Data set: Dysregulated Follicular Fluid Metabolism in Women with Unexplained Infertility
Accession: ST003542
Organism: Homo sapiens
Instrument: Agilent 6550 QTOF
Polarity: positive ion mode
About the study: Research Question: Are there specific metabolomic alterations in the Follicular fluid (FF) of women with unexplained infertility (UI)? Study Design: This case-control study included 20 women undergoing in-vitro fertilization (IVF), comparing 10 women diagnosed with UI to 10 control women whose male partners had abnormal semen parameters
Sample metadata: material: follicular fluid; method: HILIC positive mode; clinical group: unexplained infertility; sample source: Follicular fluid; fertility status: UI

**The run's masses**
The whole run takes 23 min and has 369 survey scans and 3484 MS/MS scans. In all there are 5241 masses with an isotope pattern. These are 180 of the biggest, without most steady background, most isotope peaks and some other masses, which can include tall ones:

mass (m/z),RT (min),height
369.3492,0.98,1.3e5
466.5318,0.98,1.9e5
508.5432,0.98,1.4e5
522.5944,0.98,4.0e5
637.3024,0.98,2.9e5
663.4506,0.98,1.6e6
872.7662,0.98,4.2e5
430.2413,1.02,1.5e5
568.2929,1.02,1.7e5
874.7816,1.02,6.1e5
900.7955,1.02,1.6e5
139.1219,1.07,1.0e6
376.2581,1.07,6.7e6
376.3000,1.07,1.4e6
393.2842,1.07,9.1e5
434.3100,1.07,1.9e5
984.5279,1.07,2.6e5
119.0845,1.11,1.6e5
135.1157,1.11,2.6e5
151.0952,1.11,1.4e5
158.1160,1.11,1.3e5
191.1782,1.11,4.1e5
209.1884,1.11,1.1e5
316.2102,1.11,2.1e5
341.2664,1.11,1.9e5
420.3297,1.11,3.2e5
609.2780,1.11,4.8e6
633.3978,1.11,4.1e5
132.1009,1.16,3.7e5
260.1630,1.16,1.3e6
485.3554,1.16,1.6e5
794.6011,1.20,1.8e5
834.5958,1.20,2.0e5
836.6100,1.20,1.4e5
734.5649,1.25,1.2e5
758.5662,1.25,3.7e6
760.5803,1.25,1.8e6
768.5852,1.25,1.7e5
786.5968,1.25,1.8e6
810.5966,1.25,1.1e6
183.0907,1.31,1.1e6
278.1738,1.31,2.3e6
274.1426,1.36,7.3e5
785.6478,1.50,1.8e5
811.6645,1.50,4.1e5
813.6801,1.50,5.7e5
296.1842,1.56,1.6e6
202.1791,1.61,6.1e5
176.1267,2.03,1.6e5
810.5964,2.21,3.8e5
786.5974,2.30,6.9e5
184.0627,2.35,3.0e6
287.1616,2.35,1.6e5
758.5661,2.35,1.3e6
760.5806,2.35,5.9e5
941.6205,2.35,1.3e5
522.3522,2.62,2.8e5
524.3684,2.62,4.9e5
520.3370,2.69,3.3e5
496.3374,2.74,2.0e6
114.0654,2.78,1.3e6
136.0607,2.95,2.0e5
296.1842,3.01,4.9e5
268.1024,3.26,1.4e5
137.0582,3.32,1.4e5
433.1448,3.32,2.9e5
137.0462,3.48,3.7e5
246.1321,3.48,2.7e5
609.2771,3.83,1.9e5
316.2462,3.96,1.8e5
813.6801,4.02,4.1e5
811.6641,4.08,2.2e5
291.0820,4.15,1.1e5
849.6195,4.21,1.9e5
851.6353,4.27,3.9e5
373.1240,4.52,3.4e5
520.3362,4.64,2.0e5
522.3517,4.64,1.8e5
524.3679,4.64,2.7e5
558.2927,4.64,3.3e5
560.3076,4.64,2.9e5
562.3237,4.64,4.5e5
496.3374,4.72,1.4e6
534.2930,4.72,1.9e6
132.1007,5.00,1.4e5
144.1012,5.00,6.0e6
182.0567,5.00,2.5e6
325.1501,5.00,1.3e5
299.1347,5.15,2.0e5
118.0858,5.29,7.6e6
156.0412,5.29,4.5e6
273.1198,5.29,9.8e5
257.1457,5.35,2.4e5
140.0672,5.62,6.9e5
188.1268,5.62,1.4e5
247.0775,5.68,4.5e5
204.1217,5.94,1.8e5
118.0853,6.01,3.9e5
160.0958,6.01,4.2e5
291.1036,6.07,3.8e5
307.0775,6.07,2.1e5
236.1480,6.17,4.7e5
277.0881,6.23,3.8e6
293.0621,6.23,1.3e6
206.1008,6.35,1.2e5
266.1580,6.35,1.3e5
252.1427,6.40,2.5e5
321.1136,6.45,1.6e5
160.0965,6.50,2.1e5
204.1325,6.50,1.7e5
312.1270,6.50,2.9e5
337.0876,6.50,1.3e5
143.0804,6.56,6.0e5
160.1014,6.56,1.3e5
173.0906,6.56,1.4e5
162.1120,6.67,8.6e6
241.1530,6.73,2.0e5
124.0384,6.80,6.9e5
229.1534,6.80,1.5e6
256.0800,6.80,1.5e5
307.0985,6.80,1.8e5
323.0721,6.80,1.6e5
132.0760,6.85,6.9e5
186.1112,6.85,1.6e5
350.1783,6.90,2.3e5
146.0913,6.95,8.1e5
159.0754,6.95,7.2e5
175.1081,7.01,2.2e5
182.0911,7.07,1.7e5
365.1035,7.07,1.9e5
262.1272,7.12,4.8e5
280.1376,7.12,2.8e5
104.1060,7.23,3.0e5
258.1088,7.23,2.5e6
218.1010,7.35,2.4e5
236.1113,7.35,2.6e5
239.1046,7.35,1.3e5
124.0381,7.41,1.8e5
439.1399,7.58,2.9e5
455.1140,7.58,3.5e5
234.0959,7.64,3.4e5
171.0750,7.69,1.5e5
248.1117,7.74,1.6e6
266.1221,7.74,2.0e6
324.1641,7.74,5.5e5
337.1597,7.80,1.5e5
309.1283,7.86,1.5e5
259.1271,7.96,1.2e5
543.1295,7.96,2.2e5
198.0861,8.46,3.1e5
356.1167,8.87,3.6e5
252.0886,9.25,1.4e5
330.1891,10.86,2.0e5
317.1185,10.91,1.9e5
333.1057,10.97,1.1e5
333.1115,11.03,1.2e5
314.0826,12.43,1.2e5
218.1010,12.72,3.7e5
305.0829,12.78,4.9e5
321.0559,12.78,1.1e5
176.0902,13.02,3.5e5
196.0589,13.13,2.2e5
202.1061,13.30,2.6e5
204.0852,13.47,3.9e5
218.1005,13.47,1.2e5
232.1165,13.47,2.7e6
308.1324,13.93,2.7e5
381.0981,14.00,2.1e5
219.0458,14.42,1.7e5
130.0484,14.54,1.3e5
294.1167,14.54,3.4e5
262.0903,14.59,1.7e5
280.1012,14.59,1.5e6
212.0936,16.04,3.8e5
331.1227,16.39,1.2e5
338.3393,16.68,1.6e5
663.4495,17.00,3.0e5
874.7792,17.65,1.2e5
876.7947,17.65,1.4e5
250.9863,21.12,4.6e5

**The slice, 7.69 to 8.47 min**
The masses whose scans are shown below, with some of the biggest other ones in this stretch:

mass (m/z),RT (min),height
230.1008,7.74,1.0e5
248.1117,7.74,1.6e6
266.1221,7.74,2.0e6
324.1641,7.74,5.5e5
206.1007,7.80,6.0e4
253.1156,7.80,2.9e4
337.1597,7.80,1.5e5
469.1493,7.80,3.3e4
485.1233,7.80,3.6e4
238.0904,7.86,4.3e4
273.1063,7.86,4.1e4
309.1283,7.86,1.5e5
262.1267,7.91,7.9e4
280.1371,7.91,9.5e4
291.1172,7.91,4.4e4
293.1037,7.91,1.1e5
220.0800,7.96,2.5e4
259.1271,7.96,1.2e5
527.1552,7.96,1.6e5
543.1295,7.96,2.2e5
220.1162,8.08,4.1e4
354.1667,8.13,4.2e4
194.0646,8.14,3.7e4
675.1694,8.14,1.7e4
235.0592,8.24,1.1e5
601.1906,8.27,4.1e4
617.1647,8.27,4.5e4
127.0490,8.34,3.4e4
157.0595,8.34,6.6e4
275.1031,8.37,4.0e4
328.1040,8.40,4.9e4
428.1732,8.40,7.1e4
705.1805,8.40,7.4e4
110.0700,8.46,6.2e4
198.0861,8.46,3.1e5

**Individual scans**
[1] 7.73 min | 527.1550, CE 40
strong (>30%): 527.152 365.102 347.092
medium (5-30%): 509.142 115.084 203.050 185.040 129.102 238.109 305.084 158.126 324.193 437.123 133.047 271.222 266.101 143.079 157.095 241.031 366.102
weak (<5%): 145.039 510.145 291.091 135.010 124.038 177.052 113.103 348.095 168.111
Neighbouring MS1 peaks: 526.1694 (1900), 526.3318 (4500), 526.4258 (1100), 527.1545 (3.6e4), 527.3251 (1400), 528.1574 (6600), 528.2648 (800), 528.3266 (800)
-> Composition C18H32NaO16+; not identified further. Likely class: Organooxygen compounds.
Annotated peaks: 185.040 C6H10NaO5+ | 305.084 C12H17O9+ | 347.092 C12H20NaO10+ | 365.102 C12H22NaO11+ | 437.123 C15H26NaO13+ | 509.142 C18H30NaO15+ | 527.152 C18H32NaO16+ (precursor)

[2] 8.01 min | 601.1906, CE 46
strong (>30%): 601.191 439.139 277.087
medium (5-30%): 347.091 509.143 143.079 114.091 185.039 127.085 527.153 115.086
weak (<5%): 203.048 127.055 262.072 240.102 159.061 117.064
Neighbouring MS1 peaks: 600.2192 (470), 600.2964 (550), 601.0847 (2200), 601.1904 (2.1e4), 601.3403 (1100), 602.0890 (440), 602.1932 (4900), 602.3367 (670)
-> Ion formula probably C21H38NaO18+.
Annotated peaks: 159.061 C5H12NaO4+ | 185.039 C6H10NaO5+ | 277.087 C9H18NaO8+ | 347.091 C12H20NaO10+ | 439.139 C17H27O13+ | 509.143 C18H30NaO15+ | 527.153 C18H32NaO16+ | 601.191 C21H38NaO18+ (precursor)

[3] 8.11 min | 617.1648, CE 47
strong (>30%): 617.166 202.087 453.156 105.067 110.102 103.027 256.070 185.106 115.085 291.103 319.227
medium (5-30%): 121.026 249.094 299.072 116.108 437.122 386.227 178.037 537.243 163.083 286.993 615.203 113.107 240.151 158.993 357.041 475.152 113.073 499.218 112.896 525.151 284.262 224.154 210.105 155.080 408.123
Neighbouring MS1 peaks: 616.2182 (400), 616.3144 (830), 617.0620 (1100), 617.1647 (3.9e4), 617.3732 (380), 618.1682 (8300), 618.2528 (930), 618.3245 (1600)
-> Fragments with one fitting formula: 155.080 C7H11N2O2+, 115.085 C5H11N2O+, 113.107 C6H13N2+.

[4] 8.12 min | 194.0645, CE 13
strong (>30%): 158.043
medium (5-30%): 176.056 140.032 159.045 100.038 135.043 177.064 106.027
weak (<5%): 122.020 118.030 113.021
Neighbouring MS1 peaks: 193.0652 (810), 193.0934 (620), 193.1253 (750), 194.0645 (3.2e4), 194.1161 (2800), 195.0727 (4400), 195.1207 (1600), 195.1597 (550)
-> Likely formula C6H11NO6 ([M+H]+, ion C6H12NO6+).
Candidates for C6H11NO6 [M+H]+, with the chance of each: Glucuronamide, NC(=O)C1OC(O)C(O)C(O)C1O 32% | 2-amino-2-deoxy-alpha-l-altropyranuronic acid, NC1C(O)OC(C(=O)O)C(O)C1O 3% | other 65%
Annotated peaks: 100.038 C4H6NO2+ | 113.021 C5H5O3+ | 140.032 C6H6NO3+ | 158.043 C6H8NO4+

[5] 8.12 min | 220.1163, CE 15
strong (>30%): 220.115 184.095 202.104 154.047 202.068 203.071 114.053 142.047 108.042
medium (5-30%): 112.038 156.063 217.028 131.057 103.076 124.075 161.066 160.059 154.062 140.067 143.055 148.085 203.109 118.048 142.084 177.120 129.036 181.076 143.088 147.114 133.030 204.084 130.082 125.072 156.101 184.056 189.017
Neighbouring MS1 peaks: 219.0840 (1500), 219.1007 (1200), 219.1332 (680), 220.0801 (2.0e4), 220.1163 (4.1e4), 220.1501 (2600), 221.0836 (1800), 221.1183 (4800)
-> Composition C9H18NO5+; not identified further. A better scan would help confirm this.

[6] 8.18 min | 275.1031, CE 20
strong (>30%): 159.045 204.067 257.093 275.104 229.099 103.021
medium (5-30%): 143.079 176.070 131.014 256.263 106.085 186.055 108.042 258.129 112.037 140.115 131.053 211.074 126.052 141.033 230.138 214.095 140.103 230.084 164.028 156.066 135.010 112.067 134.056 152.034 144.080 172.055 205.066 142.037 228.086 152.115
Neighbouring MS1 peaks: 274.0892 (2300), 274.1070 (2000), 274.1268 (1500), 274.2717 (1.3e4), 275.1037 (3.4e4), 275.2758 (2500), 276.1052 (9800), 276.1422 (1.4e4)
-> Fragments with one fitting formula: 106.085 C4H12NO2+.

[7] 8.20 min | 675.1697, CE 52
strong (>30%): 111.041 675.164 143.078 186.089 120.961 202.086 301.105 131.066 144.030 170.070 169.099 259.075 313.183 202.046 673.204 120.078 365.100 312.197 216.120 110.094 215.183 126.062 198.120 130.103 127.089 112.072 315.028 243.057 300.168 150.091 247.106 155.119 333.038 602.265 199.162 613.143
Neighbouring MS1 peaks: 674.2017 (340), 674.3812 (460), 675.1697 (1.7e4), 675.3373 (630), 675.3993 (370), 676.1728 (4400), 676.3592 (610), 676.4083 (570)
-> Fragments with one fitting formula: 170.070 C10H8N3+. Tentative formulas, best first: C32H26F3N8O4S+, score 0.11.

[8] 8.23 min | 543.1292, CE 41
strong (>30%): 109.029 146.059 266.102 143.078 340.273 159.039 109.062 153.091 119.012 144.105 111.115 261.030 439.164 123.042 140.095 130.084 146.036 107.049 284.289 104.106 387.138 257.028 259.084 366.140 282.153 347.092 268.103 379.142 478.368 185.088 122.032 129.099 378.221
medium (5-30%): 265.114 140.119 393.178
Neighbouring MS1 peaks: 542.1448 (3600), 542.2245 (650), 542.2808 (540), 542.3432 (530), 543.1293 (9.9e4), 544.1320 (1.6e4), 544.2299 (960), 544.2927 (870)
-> Fragments with one fitting formula: 111.115 C8H15+, 104.106 C5H14NO+. Possible markers: 104.106 (choline).

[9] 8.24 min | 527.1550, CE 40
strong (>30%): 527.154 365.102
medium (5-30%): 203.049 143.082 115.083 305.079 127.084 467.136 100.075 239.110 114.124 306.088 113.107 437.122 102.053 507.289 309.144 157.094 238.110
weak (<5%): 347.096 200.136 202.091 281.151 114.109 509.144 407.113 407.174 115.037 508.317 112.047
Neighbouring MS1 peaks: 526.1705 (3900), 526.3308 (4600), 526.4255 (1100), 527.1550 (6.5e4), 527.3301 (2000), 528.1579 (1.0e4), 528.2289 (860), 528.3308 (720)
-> Composition C18H32NaO16+; not identified further. Likely class: Organooxygen compounds.
Annotated peaks: 115.037 C5H7O3+ | 239.110 C9H19O7+ | 365.102 C12H22NaO11+ | 407.113 C14H24NaO12+ | 437.122 C15H26NaO13+ | 467.136 C18H27O14+ | 527.154 C18H32NaO16+ (precursor)

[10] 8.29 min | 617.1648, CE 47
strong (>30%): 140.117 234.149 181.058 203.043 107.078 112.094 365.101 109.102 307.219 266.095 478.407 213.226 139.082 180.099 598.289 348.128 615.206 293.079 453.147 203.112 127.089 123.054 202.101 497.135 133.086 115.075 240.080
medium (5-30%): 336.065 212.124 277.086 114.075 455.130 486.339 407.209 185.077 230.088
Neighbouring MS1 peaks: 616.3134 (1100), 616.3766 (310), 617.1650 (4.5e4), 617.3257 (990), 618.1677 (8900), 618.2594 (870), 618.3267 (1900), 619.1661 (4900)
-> Fragments with one fitting formula: 140.117 C7H14N3+, 123.054 C6H7N2O+, 115.075 C6H11O2+.

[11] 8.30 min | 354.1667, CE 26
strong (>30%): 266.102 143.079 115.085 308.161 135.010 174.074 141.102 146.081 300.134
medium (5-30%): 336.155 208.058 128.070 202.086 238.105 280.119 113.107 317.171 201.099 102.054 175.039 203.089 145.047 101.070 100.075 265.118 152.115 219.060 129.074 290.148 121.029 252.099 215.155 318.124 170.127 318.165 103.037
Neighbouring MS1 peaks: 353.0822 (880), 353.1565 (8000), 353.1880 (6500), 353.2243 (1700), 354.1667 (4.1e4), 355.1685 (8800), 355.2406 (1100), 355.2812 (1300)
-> Precursor loses H2O to 336.155, CH2O2 to 308.161, 3 H2O to 300.134. Fragments with one fitting formula: 170.127 C8H16N3O+, 115.085 C5H11N2O+, 113.107 C6H13N2+, 102.054 C4H8NO2+, 101.070 C4H9N2O+, 100.075 C5H10NO+.

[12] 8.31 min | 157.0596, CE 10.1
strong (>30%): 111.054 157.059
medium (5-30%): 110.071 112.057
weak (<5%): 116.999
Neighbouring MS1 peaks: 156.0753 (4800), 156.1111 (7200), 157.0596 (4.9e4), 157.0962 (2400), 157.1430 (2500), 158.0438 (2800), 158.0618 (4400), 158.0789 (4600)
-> [M+H]+ of C6H8N2O3, probably O=C(O)C(O)Cc1c[nH]cn1. A better scan would help confirm this.
Candidates for C6H8N2O3 [M+H]+, with the chance of each: O=C(O)C(O)Cc1c[nH]cn1 70% | other 30%
Annotated peaks: 111.054 C5H7N2O+ | 157.059 C6H9N2O3+ (precursor)

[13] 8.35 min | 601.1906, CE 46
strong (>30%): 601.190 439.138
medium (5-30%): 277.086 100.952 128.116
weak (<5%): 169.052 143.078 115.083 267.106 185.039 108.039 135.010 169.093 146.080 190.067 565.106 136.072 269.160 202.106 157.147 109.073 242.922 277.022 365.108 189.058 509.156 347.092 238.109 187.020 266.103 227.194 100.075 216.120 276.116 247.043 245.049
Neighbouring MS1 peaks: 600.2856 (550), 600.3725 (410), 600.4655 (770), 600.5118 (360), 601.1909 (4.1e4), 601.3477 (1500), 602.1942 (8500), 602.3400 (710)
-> Ion formula probably C21H38NaO18+. A better scan would help confirm this.
Annotated peaks: 185.039 C6H10NaO5+ | 187.020 C5H8NaO6+ | 247.043 C9H11O8+ | 277.086 C9H18NaO8+ | 347.092 C12H20NaO10+ | 439.138 C15H28NaO13+ | 601.190 C21H38NaO18+ (precursor)

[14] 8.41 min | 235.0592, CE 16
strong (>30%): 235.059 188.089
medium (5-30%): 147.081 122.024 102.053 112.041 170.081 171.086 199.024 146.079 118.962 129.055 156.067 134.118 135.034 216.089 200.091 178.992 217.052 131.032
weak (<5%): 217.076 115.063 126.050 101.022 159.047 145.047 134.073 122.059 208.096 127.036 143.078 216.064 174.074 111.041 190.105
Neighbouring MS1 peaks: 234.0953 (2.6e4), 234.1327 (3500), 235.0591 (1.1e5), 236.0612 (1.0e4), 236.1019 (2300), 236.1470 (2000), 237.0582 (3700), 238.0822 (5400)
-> Fragments with one fitting formula: 174.074 C7H12NO4+, 171.086 C6H11N4O2+, 101.022 C4H5O3+.

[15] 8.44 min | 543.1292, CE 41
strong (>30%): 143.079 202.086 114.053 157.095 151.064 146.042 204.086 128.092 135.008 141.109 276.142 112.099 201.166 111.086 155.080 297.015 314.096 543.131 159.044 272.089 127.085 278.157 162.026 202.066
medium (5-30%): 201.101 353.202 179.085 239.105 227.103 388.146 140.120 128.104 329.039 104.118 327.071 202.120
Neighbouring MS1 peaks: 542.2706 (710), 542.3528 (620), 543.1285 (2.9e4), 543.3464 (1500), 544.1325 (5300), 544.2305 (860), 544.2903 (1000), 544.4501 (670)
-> Fragments with one fitting formula: 155.080 C7H11N2O2+, 104.118 C4H14N3+.

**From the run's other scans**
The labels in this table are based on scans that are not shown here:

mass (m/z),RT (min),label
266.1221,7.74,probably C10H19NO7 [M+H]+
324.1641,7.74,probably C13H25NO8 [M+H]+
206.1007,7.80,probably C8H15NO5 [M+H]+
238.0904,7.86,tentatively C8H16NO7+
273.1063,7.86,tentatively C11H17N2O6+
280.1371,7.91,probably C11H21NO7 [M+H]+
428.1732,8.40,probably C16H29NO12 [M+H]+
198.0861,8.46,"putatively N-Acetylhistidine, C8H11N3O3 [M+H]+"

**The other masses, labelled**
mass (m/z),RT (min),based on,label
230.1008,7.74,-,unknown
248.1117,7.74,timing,probably [M+H-H2O]+ of the molecule that gives 266.1221 (C10H19NO7)
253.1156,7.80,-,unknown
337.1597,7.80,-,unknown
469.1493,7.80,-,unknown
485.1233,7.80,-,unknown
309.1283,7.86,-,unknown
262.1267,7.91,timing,probably [M+H-H2O]+ of the molecule that gives 280.1371 (C11H21NO7)
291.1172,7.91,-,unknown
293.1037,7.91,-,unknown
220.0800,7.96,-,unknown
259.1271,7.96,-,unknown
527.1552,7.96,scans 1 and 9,C18H32NaO16+
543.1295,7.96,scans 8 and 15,unknown
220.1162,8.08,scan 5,probably C9H18NO5+
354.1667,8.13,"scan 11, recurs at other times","unknown (perhaps background, or a peak's tail)"
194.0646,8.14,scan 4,probably C6H11NO6 [M+H]+
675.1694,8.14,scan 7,unknown
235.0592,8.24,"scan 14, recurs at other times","unknown (perhaps background, or a peak's tail)"
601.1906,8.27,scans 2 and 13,tentatively C21H38NaO18+
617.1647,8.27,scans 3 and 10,unknown
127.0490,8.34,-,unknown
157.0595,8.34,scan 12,"likely O=C(O)C(O)Cc1c[nH]cn1, C6H8N2O3 [M+H]+"
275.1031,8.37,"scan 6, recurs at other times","unknown (perhaps background, or a peak's tail)"
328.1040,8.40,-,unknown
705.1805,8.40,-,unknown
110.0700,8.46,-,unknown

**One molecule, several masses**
- At 7.74 min, 2 masses probably come from one molecule, C10H19NO7: 266.1221 [M+H]+ and 248.1117 [M+H-H2O]+.
- At 7.91 min, 2 masses probably come from one molecule, C11H21NO7: 280.1371 [M+H]+ and 262.1267 [M+H-H2O]+.